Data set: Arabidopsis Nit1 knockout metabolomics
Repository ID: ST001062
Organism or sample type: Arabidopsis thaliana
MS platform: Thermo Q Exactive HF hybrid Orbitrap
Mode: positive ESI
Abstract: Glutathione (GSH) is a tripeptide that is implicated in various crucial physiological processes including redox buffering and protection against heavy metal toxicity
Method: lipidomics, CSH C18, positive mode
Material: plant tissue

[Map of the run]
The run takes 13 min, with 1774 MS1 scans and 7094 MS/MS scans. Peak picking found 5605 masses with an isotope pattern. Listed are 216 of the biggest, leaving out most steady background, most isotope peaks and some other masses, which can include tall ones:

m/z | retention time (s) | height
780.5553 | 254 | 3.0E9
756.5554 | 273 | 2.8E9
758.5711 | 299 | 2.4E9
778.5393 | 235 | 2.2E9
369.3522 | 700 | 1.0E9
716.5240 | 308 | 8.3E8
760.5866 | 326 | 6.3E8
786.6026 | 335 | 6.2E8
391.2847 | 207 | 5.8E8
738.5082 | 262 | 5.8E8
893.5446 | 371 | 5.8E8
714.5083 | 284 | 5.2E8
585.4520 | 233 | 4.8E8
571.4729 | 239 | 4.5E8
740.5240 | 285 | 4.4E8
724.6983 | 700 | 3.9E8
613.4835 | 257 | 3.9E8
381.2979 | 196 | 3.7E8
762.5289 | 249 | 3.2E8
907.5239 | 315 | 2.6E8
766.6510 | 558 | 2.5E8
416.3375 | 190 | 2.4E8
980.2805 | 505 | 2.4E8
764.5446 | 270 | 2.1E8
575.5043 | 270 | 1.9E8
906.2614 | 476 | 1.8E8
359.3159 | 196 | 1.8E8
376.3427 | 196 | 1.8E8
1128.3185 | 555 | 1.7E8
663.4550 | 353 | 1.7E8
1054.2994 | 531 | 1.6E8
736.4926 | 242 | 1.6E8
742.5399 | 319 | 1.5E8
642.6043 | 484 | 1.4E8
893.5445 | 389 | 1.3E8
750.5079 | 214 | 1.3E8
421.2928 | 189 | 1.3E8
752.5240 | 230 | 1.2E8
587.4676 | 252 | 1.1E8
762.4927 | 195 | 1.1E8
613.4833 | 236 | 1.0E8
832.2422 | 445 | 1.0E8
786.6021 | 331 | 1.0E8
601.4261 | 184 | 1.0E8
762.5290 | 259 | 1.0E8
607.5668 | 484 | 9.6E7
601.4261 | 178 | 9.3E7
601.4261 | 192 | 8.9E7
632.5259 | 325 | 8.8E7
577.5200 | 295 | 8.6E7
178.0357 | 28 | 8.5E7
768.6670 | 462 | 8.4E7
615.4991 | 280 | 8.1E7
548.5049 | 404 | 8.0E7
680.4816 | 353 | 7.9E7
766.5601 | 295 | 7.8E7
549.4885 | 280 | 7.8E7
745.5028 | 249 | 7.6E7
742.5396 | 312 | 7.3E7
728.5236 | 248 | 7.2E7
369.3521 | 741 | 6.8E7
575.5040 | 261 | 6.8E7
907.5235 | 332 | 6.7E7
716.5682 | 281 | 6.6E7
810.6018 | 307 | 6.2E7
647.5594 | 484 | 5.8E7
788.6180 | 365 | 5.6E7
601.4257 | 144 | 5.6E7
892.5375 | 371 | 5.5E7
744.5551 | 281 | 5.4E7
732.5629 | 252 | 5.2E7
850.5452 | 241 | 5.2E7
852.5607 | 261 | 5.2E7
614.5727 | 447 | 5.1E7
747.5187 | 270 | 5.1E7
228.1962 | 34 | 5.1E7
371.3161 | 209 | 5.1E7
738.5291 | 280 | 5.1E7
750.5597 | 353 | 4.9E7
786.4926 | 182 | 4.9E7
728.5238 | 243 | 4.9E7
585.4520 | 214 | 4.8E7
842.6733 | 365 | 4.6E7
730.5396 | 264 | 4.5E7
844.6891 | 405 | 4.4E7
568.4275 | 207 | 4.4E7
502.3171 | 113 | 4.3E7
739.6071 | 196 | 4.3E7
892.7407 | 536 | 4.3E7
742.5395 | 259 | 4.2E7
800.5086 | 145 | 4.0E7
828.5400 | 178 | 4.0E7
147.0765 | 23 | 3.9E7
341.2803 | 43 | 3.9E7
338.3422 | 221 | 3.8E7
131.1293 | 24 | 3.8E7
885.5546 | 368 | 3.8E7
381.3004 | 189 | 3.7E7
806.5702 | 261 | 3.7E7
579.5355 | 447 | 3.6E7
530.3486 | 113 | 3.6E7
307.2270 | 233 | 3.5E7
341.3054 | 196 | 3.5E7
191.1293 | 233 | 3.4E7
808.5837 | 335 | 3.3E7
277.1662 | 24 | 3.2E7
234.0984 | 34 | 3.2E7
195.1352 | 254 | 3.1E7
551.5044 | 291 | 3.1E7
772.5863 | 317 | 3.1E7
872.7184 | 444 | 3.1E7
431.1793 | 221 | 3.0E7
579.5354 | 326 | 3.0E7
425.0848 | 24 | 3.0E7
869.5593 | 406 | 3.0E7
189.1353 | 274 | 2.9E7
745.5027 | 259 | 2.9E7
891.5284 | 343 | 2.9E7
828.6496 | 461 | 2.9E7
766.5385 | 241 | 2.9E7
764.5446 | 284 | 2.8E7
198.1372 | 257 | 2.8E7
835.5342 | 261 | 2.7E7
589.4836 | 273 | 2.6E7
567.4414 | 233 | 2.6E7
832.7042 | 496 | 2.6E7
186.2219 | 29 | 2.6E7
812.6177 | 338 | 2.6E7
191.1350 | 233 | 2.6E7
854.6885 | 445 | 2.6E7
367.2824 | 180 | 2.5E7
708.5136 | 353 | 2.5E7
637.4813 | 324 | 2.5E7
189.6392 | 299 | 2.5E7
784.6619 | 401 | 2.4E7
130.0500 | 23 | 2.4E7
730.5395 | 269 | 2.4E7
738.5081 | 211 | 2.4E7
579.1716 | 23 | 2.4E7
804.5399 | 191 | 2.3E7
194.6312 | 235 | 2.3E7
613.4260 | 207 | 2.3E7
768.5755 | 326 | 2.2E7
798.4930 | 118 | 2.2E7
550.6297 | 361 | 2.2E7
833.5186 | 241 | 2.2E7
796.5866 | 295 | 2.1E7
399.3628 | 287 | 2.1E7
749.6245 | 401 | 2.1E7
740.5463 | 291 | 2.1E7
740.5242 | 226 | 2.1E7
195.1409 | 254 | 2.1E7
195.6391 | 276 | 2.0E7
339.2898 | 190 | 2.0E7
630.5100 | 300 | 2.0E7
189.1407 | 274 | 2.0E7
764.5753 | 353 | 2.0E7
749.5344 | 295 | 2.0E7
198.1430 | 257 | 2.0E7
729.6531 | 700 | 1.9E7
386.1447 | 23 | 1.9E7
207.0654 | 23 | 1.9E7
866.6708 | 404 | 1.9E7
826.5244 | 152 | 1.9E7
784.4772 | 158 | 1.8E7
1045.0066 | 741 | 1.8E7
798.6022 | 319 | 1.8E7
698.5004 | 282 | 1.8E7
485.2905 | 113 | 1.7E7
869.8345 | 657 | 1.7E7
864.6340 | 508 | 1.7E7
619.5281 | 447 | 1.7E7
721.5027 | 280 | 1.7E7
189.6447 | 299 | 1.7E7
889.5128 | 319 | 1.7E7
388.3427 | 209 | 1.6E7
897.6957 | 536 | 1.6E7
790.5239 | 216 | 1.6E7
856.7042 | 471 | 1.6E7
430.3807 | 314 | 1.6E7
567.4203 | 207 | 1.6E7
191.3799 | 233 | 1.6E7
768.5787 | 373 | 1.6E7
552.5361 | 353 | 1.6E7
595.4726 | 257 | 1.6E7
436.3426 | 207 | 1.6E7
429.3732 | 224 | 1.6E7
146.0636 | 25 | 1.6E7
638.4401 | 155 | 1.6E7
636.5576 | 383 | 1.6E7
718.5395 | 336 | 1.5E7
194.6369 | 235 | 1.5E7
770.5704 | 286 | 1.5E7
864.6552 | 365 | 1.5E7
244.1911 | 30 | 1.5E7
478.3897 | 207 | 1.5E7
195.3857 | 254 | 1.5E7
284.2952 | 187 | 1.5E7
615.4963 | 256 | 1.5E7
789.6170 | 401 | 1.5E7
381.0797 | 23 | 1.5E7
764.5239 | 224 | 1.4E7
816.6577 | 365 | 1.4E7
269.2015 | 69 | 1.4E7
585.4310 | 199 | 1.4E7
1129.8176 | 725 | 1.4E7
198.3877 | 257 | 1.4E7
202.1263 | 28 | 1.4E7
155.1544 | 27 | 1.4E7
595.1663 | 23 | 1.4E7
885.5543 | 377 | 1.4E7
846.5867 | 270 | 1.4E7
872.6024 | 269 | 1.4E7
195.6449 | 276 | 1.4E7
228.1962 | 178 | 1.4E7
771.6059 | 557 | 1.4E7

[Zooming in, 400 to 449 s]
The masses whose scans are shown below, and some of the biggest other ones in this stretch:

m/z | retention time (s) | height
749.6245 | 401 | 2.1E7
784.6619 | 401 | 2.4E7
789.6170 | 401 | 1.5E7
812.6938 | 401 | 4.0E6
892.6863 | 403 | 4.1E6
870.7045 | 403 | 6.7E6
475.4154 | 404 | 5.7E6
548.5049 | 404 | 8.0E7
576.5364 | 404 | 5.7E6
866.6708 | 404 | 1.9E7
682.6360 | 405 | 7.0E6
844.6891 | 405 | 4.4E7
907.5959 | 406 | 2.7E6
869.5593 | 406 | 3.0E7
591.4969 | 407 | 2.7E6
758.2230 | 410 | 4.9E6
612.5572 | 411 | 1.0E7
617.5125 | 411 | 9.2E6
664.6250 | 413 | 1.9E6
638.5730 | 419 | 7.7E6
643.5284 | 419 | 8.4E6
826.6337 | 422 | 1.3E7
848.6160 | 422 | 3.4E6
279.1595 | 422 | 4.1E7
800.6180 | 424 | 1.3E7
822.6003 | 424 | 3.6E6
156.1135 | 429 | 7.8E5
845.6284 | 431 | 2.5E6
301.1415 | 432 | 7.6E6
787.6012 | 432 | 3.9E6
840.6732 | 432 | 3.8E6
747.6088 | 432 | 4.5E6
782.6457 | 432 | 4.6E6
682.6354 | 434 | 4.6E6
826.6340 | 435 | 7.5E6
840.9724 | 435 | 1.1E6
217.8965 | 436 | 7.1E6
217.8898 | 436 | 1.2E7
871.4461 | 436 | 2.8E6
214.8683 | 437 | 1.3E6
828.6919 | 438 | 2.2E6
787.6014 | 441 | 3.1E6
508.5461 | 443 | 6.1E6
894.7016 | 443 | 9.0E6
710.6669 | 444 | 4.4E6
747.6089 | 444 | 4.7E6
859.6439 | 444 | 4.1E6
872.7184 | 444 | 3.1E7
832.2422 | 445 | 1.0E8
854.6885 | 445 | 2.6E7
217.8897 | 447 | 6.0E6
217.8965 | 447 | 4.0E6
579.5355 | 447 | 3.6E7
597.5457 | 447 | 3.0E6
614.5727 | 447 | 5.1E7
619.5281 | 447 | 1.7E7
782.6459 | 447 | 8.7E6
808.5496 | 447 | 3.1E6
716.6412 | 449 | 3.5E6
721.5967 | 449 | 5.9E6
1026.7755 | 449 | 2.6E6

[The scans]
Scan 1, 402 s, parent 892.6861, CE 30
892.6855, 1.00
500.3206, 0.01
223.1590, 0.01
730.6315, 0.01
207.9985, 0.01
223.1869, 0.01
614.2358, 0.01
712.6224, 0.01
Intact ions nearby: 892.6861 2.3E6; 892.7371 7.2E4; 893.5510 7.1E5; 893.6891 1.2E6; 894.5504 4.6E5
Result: C50H95NNaO10+; most likely C50H95NO10 as [M+Na]+. No structure assigned. Confidence 0.96.
Fragment ions:
- 500.3206 C24H47NNaO8+
- 712.6224 C44H83NNaO4+
- 730.6315 C44H85NNaO5+
- 892.6855 C50H95NNaO10+ (precursor)

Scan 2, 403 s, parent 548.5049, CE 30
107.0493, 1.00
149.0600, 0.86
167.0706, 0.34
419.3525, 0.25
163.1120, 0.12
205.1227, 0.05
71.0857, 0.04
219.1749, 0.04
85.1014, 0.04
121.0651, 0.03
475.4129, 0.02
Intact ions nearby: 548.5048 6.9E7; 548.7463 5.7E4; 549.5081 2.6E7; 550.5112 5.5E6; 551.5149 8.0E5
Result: Composition C35H66NO3+; not identified further. Confidence 0.99. Likely class: Fatty Acyls.
Fragment ions:
- 71.0857 C5H11+
- 107.0493 C7H7O+
- 149.0600 C9H9O2+
- 163.1120 C11H15O+
- 167.0706 C9H11O3+
- 205.1227 C13H17O2+
- 219.1749 C15H23O+
- 419.3525 C27H47O3+

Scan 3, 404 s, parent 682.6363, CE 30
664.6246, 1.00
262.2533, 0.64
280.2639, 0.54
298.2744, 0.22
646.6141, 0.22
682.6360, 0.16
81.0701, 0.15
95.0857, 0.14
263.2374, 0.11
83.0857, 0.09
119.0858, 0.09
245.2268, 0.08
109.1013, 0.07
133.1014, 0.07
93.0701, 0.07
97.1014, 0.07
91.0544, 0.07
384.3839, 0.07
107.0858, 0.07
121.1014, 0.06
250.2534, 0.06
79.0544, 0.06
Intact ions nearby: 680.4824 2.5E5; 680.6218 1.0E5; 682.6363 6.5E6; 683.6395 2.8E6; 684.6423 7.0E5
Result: Composition C42H84NO5+; not identified further. Confidence 1.00.
Fragment ions:
- 79.0544 C6H7+
- 81.0701 C6H9+
- 83.0857 C6H11+
- 91.0544 C7H7+
- 93.0701 C7H9+
- 95.0857 C7H11+
- 97.1014 C7H13+
- 107.0858 C8H11+
- 109.1013 C8H13+
- 119.0858 C9H11+
- 121.1014 C9H13+
- 133.1014 C10H13+
- 245.2268 C18H29+
- 250.2534 C17H32N+
- 262.2533 C18H32N+
- 263.2374 C18H31O+
- 280.2639 C18H34NO+
- 298.2744 C18H36NO2+
- 384.3839 C24H50NO2+
- 646.6141 C42H80NO3+ (loss of 2 H2O)
- 664.6246 C42H82NO4+ (loss of H2O)
- 682.6360 C42H84NO5+ (precursor)

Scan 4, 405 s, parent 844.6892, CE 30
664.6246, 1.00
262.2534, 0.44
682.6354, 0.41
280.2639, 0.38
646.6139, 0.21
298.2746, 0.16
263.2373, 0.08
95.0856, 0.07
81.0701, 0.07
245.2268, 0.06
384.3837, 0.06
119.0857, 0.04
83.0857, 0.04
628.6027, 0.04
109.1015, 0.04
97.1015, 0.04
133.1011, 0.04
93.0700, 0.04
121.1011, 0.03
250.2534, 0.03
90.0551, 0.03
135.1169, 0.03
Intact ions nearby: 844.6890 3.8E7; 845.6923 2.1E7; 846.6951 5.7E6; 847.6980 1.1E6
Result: C48H94NO10+; most likely C48H93NO10 as [M+H]+. No structure assigned. Confidence 0.95. Likely class: Sphingolipids.
Fragment ions:
- 81.0701 C6H9+
- 83.0857 C6H11+
- 95.0856 C7H11+
- 119.0857 C9H11+
- 245.2268 C18H29+
- 262.2534 C18H32N+
- 263.2373 C18H31O+
- 280.2639 C18H34NO+
- 298.2746 C18H36NO2+
- 384.3837 C24H50NO2+
- 646.6139 C42H80NO3+
- 664.6246 C42H82NO4+
- 682.6354 C42H84NO5+

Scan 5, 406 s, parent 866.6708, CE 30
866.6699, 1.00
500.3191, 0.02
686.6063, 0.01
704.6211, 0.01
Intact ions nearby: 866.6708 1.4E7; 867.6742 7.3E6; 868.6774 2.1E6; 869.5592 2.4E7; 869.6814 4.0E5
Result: Elutes with scan 4, and together they fit one molecule, C48H93NO10, as [M+H]+ there and [M+Na]+ here. The ion is then C48H93NNaO10+.
Fragment ions:
- 500.3191 C24H47NNaO8+
- 686.6063 C42H81NNaO4+
- 704.6211 C44H82NO5+
- 866.6699 C48H93NNaO10+ (precursor)

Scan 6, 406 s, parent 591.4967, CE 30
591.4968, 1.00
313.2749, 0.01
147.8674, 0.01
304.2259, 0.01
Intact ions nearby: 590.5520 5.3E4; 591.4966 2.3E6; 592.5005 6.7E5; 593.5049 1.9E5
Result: Ion formula probably C35H68NaO5+.
Fragment ions:
- 313.2749 C19H37O3+
- 591.4968 C35H68NaO5+ (precursor)

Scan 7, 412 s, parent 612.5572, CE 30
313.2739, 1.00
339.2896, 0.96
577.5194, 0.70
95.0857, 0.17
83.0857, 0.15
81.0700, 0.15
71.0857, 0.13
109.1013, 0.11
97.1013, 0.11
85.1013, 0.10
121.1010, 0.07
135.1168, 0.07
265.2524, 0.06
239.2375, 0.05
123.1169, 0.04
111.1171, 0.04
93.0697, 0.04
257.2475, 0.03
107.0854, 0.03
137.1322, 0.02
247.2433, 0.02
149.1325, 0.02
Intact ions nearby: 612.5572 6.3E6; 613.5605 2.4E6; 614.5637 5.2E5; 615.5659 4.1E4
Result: [M+NH4]+ of DG 16:0_18:1, C37H70O5 (rule-based lipid annotation). Chain lengths come from the fragments; sn-positions and double-bond positions are open.
Fragment ions:
- 71.0857 C5H11+
- 81.0700 C6H9+
- 83.0857 C6H11+
- 85.1013 C6H13+
- 95.0857 C7H11+
- 97.1013 C7H13+
- 109.1013 C8H13+
- 121.1010 C9H13+
- 123.1169 C9H15+
- 135.1168 C10H15+
- 239.2375 C16H31O+
- 265.2524 C18H33O+
- 313.2739 C19H37O3+
- 339.2896 C21H39O3+
- 577.5194 C37H69O4+ (loss of H2O + NH3)

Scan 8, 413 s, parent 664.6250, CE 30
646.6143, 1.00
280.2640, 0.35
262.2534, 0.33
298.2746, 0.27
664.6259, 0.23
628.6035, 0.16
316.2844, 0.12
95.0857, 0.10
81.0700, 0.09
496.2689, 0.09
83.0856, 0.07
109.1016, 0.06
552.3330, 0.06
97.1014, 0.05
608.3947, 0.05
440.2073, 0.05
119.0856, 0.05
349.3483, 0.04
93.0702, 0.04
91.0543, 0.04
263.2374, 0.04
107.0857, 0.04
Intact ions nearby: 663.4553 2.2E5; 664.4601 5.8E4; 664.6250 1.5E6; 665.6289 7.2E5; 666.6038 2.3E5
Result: Composition C42H82NO4+; not identified further. Confidence 1.00.
Fragment ions:
- 81.0700 C6H9+
- 83.0856 C6H11+
- 91.0543 C7H7+
- 93.0702 C7H9+
- 95.0857 C7H11+
- 97.1014 C7H13+
- 109.1016 C8H13+
- 119.0856 C9H11+
- 262.2534 C18H32N+
- 280.2640 C18H34NO+
- 298.2746 C18H36NO2+
- 316.2844 C18H38NO3+
- 628.6035 C42H78NO2+ (loss of 2 H2O)
- 646.6143 C42H80NO3+ (loss of H2O)
- 664.6259 C42H82NO4+ (precursor)

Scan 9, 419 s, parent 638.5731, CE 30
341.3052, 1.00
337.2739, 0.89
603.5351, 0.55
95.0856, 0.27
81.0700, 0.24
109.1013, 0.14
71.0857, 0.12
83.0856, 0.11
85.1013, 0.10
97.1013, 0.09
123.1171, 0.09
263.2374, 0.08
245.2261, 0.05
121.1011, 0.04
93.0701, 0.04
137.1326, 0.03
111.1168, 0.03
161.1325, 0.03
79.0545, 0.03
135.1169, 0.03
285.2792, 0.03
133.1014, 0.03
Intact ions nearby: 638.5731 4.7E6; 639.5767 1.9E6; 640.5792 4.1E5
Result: diacylglycerol; DG 18:0_18:2; C39H72O5; [M+NH4]+. Chain lengths come from the fragments; sn-positions and double-bond positions are open.
Fragment ions:
- 71.0857 C5H11+
- 81.0700 C6H9+
- 83.0856 C6H11+
- 85.1013 C6H13+
- 95.0856 C7H11+
- 97.1013 C7H13+
- 109.1013 C8H13+
- 121.1011 C9H13+
- 123.1171 C9H15+
- 245.2261 C18H29+
- 263.2374 C18H31O+
- 337.2739 C21H37O3+
- 341.3052 C21H41O3+
- 603.5351 C39H71O4+ (loss of H2O + NH3)

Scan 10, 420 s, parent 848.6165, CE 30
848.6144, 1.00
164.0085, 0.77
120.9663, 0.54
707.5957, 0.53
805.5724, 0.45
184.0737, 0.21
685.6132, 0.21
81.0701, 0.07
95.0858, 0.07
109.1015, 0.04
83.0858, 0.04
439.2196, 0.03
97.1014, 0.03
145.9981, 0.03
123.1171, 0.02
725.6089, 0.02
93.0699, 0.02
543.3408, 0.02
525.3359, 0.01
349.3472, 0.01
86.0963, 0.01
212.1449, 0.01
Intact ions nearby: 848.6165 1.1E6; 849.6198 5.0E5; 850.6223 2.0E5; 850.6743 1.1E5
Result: Composition C47H88NNaO8P+; not identified further. Confidence 0.97. Likely class: Glycerophospholipids. This ion alone may not settle the call.
Fragment ions:
- 81.0701 C6H9+
- 83.0858 C6H11+
- 95.0858 C7H11+
- 97.1014 C7H13+
- 109.1015 C8H13+
- 164.0085 C2H8NNaO4P+
- 707.5957 C45H80NaO4+
- 805.5724 C45H83NaO8P+ (loss of C2H5N)
- 848.6144 C47H88NNaO8P+ (precursor)

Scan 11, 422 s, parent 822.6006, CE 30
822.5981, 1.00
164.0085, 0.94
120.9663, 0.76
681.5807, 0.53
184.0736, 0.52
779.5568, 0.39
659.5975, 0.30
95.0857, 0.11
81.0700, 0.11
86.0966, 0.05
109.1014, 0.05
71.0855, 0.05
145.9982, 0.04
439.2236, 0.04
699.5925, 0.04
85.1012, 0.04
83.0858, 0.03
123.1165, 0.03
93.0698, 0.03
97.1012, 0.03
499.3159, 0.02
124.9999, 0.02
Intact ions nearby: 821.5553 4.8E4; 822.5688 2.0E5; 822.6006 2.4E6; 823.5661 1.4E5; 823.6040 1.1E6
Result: Composition C45H86NNaO8P+; not identified further. Confidence 0.92. Likely class: Glycerophospholipids.
Fragment ions:
- 71.0855 C5H11+
- 81.0700 C6H9+
- 86.0966 C5H12N+
- 95.0857 C7H11+
- 109.1014 C8H13+
- 145.9982 C2H6NNaO3P+
- 164.0085 C2H8NNaO4P+
- 439.2236 C21H37NaO6P+
- 699.5925 C43H80NaO5+
- 779.5568 C43H81NaO8P+ (loss of C2H5N)
- 822.5981 C45H86NNaO8P+ (precursor)

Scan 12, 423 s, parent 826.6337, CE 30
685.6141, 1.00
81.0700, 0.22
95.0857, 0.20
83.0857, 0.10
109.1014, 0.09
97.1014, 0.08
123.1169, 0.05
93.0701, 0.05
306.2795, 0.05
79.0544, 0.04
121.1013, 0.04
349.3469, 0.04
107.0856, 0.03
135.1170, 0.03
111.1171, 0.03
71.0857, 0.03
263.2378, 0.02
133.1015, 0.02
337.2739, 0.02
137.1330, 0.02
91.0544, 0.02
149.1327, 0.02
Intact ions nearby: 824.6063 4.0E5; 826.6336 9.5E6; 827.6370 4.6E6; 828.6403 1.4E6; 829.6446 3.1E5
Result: phosphatidylethanolamine; PE 42:3; C47H88NO8P; [M+H]+.
Fragment ions:
- 81.0700 C6H9+
- 83.0857 C6H11+
- 93.0701 C7H9+
- 95.0857 C7H11+
- 97.1014 C7H13+
- 109.1014 C8H13+
- 123.1169 C9H15+
- 306.2795 C20H36NO+
- 685.6141 C45H81O4+

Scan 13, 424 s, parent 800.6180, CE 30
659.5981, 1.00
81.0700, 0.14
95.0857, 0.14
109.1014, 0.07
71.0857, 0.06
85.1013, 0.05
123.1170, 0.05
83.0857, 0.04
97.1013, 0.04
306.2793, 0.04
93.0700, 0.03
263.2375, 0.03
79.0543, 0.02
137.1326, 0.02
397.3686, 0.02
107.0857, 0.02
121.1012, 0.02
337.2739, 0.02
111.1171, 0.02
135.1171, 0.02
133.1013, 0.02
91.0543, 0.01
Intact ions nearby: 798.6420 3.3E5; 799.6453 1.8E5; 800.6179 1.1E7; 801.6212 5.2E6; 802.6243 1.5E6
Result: Lipid: PE 40:2 (C45H86NO8P, [M+H]+).
Fragment ions:
- 71.0857 C5H11+
- 81.0700 C6H9+
- 83.0857 C6H11+
- 85.1013 C6H13+
- 95.0857 C7H11+
- 97.1013 C7H13+
- 109.1014 C8H13+
- 123.1170 C9H15+
- 659.5981 C43H79O4+

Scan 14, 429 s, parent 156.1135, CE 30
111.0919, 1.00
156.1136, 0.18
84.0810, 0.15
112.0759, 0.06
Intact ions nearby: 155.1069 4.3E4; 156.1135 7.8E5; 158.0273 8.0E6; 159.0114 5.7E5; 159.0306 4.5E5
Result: C7H14N3O+; most likely C7H13N3O as [M+H]+. No structure assigned. Confidence 0.71. Likely class: Carboxylic acids and derivatives.
Fragment ions:
- 84.0810 C5H10N+ (loss of C2H4N2O)
- 111.0919 C6H11N2+ (loss of CH3NO)
- 112.0759 C6H10NO+ (loss of CH4N2)
- 156.1136 C7H14N3O+ (precursor)

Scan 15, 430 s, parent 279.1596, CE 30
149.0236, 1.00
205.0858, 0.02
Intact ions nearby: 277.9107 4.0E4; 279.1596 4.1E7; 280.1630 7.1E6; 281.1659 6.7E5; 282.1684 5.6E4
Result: Tentatively Dibutyl phthalate, CCCCOC(=O)c1ccccc1C(=O)OCCCC or a related isomer (C16H22O4, [M+H]+). Confidence 0.63. Likely class: Benzene and substituted derivatives.
Fragment ions:
- 149.0236 C8H5O3+
Ranked candidates for C16H22O4 [M+H]+:
- Dibutyl phthalate, CCCCOC(=O)c1ccccc1C(=O)OCCCC (0.48)
- Diisobutyl phthalate, CC(C)COC(=O)c1ccccc1C(=O)OCC(C)C (0.07)
- Octyl hydrogen phthalate, CCCCCCCCOC(=O)c1ccccc1C(=O)O (0.06)
- not listed (0.39)

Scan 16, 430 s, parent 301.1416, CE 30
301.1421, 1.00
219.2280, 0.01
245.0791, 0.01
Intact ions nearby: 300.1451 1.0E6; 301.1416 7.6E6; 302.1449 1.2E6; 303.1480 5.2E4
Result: Ion formula probably C16H22NaO4+. A better scan would help confirm this.

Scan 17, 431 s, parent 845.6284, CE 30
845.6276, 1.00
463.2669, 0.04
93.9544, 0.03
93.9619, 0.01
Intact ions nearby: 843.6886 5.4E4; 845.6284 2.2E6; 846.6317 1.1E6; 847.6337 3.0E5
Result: [M+Na]+ of C52H86O7; probably CCC=CCC=CCC=CCCCCCCCC(=O)OCC1OC(OC2CCC3(C)C(=CCC4C3CCC3(C)C(C(C)CCC(C)C(C)C)CCC43)C2)C(O)C(O)C1O or a near isomer.

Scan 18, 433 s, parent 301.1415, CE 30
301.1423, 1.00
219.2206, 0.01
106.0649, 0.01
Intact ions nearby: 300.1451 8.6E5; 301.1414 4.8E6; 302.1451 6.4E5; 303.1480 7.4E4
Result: Composition C16H22NaO4+; not identified further. This ion alone may not settle the call.

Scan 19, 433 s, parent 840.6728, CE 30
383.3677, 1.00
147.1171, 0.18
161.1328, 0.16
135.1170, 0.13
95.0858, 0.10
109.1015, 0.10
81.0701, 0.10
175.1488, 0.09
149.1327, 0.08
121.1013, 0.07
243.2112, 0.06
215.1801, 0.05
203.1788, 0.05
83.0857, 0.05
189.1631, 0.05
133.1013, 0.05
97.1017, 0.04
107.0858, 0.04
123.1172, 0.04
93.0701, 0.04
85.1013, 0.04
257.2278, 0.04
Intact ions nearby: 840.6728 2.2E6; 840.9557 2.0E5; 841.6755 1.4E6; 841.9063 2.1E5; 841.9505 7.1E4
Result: Elutes with scan 17, and together they fit one molecule, C52H86O7, as [M+Na]+ there and [M+NH4]+ here. So this ion is probably C52H90NO7+.
Fragment ions:
- 81.0701 C6H9+
- 83.0857 C6H11+
- 85.1013 C6H13+
- 93.0701 C7H9+
- 95.0858 C7H11+
- 97.1017 C7H13+
- 107.0858 C8H11+
- 109.1015 C8H13+
- 121.1013 C9H13+
- 123.1172 C9H15+
- 133.1013 C10H13+
- 135.1170 C10H15+
- 147.1171 C11H15+
- 149.1327 C11H17+
- 161.1328 C12H17+
- 175.1488 C13H19+
- 189.1631 C14H21+
- 203.1788 C15H23+
- 215.1801 C16H23+
- 243.2112 C18H27+
- 383.3677 C28H47+
Ranked candidates for C52H86O7 [M+NH4]+:
- CCCCCC=CCC=CCC=CCCCCC(=O)OCC1OC(OC2CCC3(C)C(=CCC4C3CCC3(C)C(C(C)CCC(C)C(C)C)CCC43)C2)C(O)C(O)C1O (in silico) (0.15)
- not listed (0.85)

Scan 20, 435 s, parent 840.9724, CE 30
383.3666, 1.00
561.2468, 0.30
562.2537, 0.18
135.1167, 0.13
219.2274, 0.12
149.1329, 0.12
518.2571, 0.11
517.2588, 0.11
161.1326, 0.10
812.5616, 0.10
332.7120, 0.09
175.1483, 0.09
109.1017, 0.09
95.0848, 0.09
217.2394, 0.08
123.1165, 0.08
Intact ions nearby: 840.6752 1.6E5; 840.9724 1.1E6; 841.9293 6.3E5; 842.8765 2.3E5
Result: Fragments with one fitting formula: 161.1326 C12H17+, 149.1329 C11H17+, 135.1167 C10H15+, 123.1165 C9H15+, 109.1017 C8H13+. No formula scored well. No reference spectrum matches.

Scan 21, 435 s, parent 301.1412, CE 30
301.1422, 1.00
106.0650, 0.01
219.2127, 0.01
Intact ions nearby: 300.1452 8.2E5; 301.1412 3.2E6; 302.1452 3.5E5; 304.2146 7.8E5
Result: Composition C16H22NaO4+; not identified further. This ion alone may not settle the call.

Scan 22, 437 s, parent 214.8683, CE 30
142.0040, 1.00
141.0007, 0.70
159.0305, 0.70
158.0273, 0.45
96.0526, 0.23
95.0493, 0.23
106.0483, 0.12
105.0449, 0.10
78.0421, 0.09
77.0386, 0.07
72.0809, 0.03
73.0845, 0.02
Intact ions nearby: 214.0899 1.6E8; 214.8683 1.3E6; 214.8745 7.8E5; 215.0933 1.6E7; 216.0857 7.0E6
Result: No formula scored well. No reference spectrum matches. The spectrum may be mixed.

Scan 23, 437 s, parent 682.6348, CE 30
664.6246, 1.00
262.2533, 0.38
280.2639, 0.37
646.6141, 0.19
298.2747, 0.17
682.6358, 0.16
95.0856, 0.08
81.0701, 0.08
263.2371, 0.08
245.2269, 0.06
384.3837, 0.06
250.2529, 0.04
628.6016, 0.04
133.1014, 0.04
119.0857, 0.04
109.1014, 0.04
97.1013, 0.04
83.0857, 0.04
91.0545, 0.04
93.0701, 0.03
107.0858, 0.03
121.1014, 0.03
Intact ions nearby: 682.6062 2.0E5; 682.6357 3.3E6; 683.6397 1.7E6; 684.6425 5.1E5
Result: C42H84NO5+; most likely C42H83NO5 as [M+H]+. No structure assigned. Confidence 0.99. Likely class: Sphingolipids.
Fragment ions:
- 81.0701 C6H9+
- 95.0856 C7H11+
- 133.1014 C10H13+
- 245.2269 C18H29+
- 250.2529 C17H32N+
- 262.2533 C18H32N+
- 263.2371 C18H31O+
- 280.2639 C18H34NO+
- 298.2747 C18H36NO2+
- 384.3837 C24H50NO2+
- 646.6141 C42H80NO3+ (loss of 2 H2O)
- 664.6246 C42H82NO4+ (loss of H2O)
- 682.6358 C42H84NO5+ (precursor)

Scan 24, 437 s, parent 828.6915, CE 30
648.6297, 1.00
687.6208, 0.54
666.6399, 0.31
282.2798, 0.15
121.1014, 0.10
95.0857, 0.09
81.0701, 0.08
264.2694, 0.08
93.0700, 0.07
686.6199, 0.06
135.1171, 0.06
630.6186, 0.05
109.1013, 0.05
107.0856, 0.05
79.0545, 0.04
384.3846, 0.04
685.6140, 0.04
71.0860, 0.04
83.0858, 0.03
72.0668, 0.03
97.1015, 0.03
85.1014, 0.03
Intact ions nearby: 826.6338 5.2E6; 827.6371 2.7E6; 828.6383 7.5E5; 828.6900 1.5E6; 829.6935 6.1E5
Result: Lipid HexCer 42:1;O3 (C48H93NO9, [M+H]+); chains and positions are not fixed. Confidence 0.94.
Fragment ions:
- 79.0545 C6H7+
- 81.0701 C6H9+
- 93.0700 C7H9+
- 95.0857 C7H11+
- 107.0856 C8H11+
- 109.1013 C8H13+
- 121.1014 C9H13+
- 135.1171 C10H15+
- 264.2694 C18H34N+
- 282.2798 C18H36NO+
- 384.3846 C24H50NO2+
- 630.6186 C42H80NO2+
- 648.6297 C42H82NO3+
- 666.6399 C42H84NO4+
- 685.6140 C45H81O4+

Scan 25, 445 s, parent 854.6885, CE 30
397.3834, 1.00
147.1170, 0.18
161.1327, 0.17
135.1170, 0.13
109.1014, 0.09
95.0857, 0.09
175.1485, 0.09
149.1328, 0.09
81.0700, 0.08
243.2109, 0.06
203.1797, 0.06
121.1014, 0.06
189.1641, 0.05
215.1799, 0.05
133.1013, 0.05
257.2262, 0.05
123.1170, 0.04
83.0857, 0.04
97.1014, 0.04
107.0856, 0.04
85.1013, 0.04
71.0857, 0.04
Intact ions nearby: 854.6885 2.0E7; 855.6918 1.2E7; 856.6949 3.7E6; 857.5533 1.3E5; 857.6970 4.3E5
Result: [M+NH4]+ of C53H88O7. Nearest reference: *OCC1OC(OC2CCC3(C)C(=CCC4C3CCC3(C)C(C(C)CCC(CC)C(C)C)CCC43)C2)C(O)C(O)C1O with * = one 18:3 acyl chain; the fit is partial.
Fragment ions:
- 107.0856 C8H11+
- 109.1014 C8H13+
- 121.1014 C9H13+
- 135.1170 C10H15+
- 147.1170 C11H15+
- 149.1328 C11H17+
- 161.1327 C12H17+
- 175.1485 C13H19+
- 189.1641 C14H21+
- 203.1797 C15H23+
- 215.1799 C16H23+
- 243.2109 C18H27+
- 257.2262 C19H29+
- 397.3834 C29H49+

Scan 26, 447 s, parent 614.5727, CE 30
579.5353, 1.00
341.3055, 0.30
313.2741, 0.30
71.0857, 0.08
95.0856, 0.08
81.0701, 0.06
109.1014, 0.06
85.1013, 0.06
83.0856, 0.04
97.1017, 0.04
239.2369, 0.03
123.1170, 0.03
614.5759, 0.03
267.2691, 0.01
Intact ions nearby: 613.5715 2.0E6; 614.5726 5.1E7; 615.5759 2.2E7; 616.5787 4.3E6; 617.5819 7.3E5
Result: The fragments point to diacylglycerol: DG 16:0_18:0, C37H72O5, [M+NH4]+.
Fragment ions:
- 71.0857 C5H11+
- 81.0701 C6H9+
- 85.1013 C6H13+
- 95.0856 C7H11+
- 109.1014 C8H13+
- 313.2741 C19H37O3+
- 341.3055 C21H41O3+
- 579.5353 C37H71O4+ (loss of H2O + NH3)
- 614.5759 C37H76NO5+ (precursor)

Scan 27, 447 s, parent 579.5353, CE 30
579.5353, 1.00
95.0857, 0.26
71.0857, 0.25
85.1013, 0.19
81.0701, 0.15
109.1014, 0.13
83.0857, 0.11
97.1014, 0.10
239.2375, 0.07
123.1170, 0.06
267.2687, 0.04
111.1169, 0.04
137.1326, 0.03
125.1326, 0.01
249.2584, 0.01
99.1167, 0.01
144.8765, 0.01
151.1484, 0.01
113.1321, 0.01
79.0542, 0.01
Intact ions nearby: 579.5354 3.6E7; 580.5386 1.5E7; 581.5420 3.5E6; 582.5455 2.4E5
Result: Comes out with scan 26, and together they fit one molecule, C37H72O5, as [M+NH4]+ there and [M+H-H2O]+ here. That would make the ion C37H71O4+.
Fragment ions:
- 71.0857 C5H11+
- 81.0701 C6H9+
- 83.0857 C6H11+
- 85.1013 C6H13+
- 95.0857 C7H11+
- 97.1014 C7H13+
- 109.1014 C8H13+
- 111.1169 C8H15+
- 123.1170 C9H15+
- 125.1326 C9H17+
- 137.1326 C10H17+
- 239.2375 C16H31O+
- 249.2584 C18H33+
- 267.2687 C18H35O+
- 579.5353 C37H71O4+ (precursor)

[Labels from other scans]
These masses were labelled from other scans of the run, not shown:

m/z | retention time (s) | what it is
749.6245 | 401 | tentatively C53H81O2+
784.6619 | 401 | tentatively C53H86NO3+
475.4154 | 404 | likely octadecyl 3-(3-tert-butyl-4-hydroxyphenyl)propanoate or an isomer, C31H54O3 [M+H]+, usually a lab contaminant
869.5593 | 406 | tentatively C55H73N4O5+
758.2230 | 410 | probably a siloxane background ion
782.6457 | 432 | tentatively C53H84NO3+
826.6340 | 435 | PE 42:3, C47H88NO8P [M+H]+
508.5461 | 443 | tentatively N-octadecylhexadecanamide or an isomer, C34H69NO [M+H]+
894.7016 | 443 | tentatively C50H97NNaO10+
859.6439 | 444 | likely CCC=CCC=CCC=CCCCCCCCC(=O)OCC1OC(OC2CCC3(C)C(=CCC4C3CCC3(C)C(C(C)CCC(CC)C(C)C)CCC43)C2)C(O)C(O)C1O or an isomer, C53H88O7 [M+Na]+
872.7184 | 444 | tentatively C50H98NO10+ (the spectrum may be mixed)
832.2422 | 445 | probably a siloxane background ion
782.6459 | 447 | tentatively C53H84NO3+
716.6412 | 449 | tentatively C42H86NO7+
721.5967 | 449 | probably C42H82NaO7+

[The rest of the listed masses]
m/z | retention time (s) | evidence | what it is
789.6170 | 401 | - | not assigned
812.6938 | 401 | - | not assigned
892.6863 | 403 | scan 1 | probably C50H95NO10 [M+Na]+
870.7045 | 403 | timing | probably [M+H]+ of the molecule that gives 892.6863 (C50H95NO10)
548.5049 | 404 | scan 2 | C35H66NO3+
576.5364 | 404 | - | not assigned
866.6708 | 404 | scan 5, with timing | probably [M+Na]+ of the molecule that gives 844.6891 (C48H93NO10)
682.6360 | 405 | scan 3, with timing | C42H84NO5+, probably an in-source fragment of the molecule that gives 844.6891 (C48H93NO10)
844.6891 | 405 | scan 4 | probably C48H93NO10 [M+H]+
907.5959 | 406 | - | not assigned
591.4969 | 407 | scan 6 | tentatively C35H68NaO5+
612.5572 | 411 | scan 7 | DG 16:0_18:1, C37H70O5 [M+NH4]+
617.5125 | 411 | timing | probably [M+Na]+ of the molecule that gives 612.5572 (DG 16:0_18:1)
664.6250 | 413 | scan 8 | C42H82NO4+
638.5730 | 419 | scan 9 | DG 18:0_18:2, C39H72O5 [M+NH4]+
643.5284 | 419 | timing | probably [M+Na]+ of the molecule that gives 638.5730 (DG 18:0_18:2)
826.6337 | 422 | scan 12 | PE 42:3, C47H88NO8P [M+H]+
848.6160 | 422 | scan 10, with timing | probably [M+Na]+ of the molecule that gives 826.6337 (PE 42:3)
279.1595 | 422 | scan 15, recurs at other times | tentatively Dibutyl phthalate or an isomer, C16H22O4 [M+H]+, usually a lab contaminant (perhaps background, or a peak's tail)
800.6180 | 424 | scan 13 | PE 40:2, C45H86NO8P [M+H]+
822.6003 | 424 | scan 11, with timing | probably [M+Na]+ of the molecule that gives 800.6180 (PE 40:2)
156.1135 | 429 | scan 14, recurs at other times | probably C7H13N3O [M+H]+ (perhaps background, or a peak's tail)
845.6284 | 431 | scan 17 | likely CCC=CCC=CCC=CCCCCCCCC(=O)OCC1OC(OC2CCC3(C)C(=CCC4C3CCC3(C)C(C(C)CCC(C)C(C)C)CCC43)C2)C(O)C(O)C1O or an isomer, C52H86O7 [M+Na]+
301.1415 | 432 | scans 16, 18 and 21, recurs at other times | tentatively C16H22NaO4+ (perhaps background, or a peak's tail)
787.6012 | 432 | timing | probably [M+Na]+ of the molecule that gives 782.6457 (tentatively C53H80O3)
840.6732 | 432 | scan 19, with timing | probably [M+NH4]+ of the molecule that gives 845.6284 (C52H86O7)
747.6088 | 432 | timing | probably [M+H-H2O]+ of the molecule that gives 782.6457 (tentatively C53H80O3)
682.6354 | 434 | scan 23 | probably C42H83NO5 [M+H]+
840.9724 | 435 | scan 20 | not assigned
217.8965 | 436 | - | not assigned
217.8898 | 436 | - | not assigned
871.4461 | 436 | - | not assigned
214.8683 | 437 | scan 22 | not assigned
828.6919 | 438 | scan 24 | HexCer 42:1;O3, C48H93NO9 [M+H]+
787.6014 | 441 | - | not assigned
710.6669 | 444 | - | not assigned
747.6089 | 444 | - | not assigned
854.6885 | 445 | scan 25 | probably C53H88O7 [M+NH4]+
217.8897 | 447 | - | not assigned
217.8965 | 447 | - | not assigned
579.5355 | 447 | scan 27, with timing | probably [M+H-H2O]+ of the molecule that gives 614.5727 (DG 16:0_18:0)
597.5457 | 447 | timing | probably [M+H]+ of the molecule that gives 614.5727 (DG 16:0_18:0)
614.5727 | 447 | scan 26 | DG 16:0_18:0, C37H72O5 [M+NH4]+
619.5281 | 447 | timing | probably [M+Na]+ of the molecule that gives 614.5727 (DG 16:0_18:0)
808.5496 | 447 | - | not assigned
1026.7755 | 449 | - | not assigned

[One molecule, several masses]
- At 403 s, 2 masses probably come from one molecule, C50H95NO10: 892.6863 [M+Na]+ and 870.7045 [M+H]+.
- At 405 s, 3 masses probably come from one molecule, C48H93NO10: 844.6891 [M+H]+, 866.6708 [M+Na]+ and 682.6360 fragment.
- At 411 s, 2 masses probably come from one molecule, DG 16:0_18:1 (C37H70O5): 612.5572 [M+NH4]+ and 617.5125 [M+Na]+.
- At 419 s, 2 masses probably come from one molecule, DG 18:0_18:2 (C39H72O5): 638.5730 [M+NH4]+ and 643.5284 [M+Na]+.
- At 422 s, 2 masses probably come from one molecule, PE 42:3 (C47H88NO8P): 826.6337 [M+H]+ and 848.6160 [M+Na]+.
- At 424 s, 2 masses probably come from one molecule, PE 40:2 (C45H86NO8P): 800.6180 [M+H]+ and 822.6003 [M+Na]+.
- At 431 s, 2 masses probably come from one molecule, likely CCC=CCC=CCC=CCCCCCCCC(=O)OCC1OC(OC2CCC3(C)C(=CCC4C3CCC3(C)C(C(C)CCC(C)C(C)C)CCC43)C2)C(O)C(O)C1O or an isomer (C52H86O7): 845.6284 [M+Na]+ and 840.6732 [M+NH4]+.
- At 432 s, 3 masses probably come from one molecule, C53H80O3: 782.6457 [M+NH4]+, 787.6012 [M+Na]+ and 747.6088 [M+H-H2O]+.
- At 447 s, 4 masses probably come from one molecule, DG 16:0_18:0 (C37H72O5): 614.5727 [M+NH4]+, 597.5457 [M+H]+, 619.5281 [M+Na]+ and 579.5355 [M+H-H2O]+.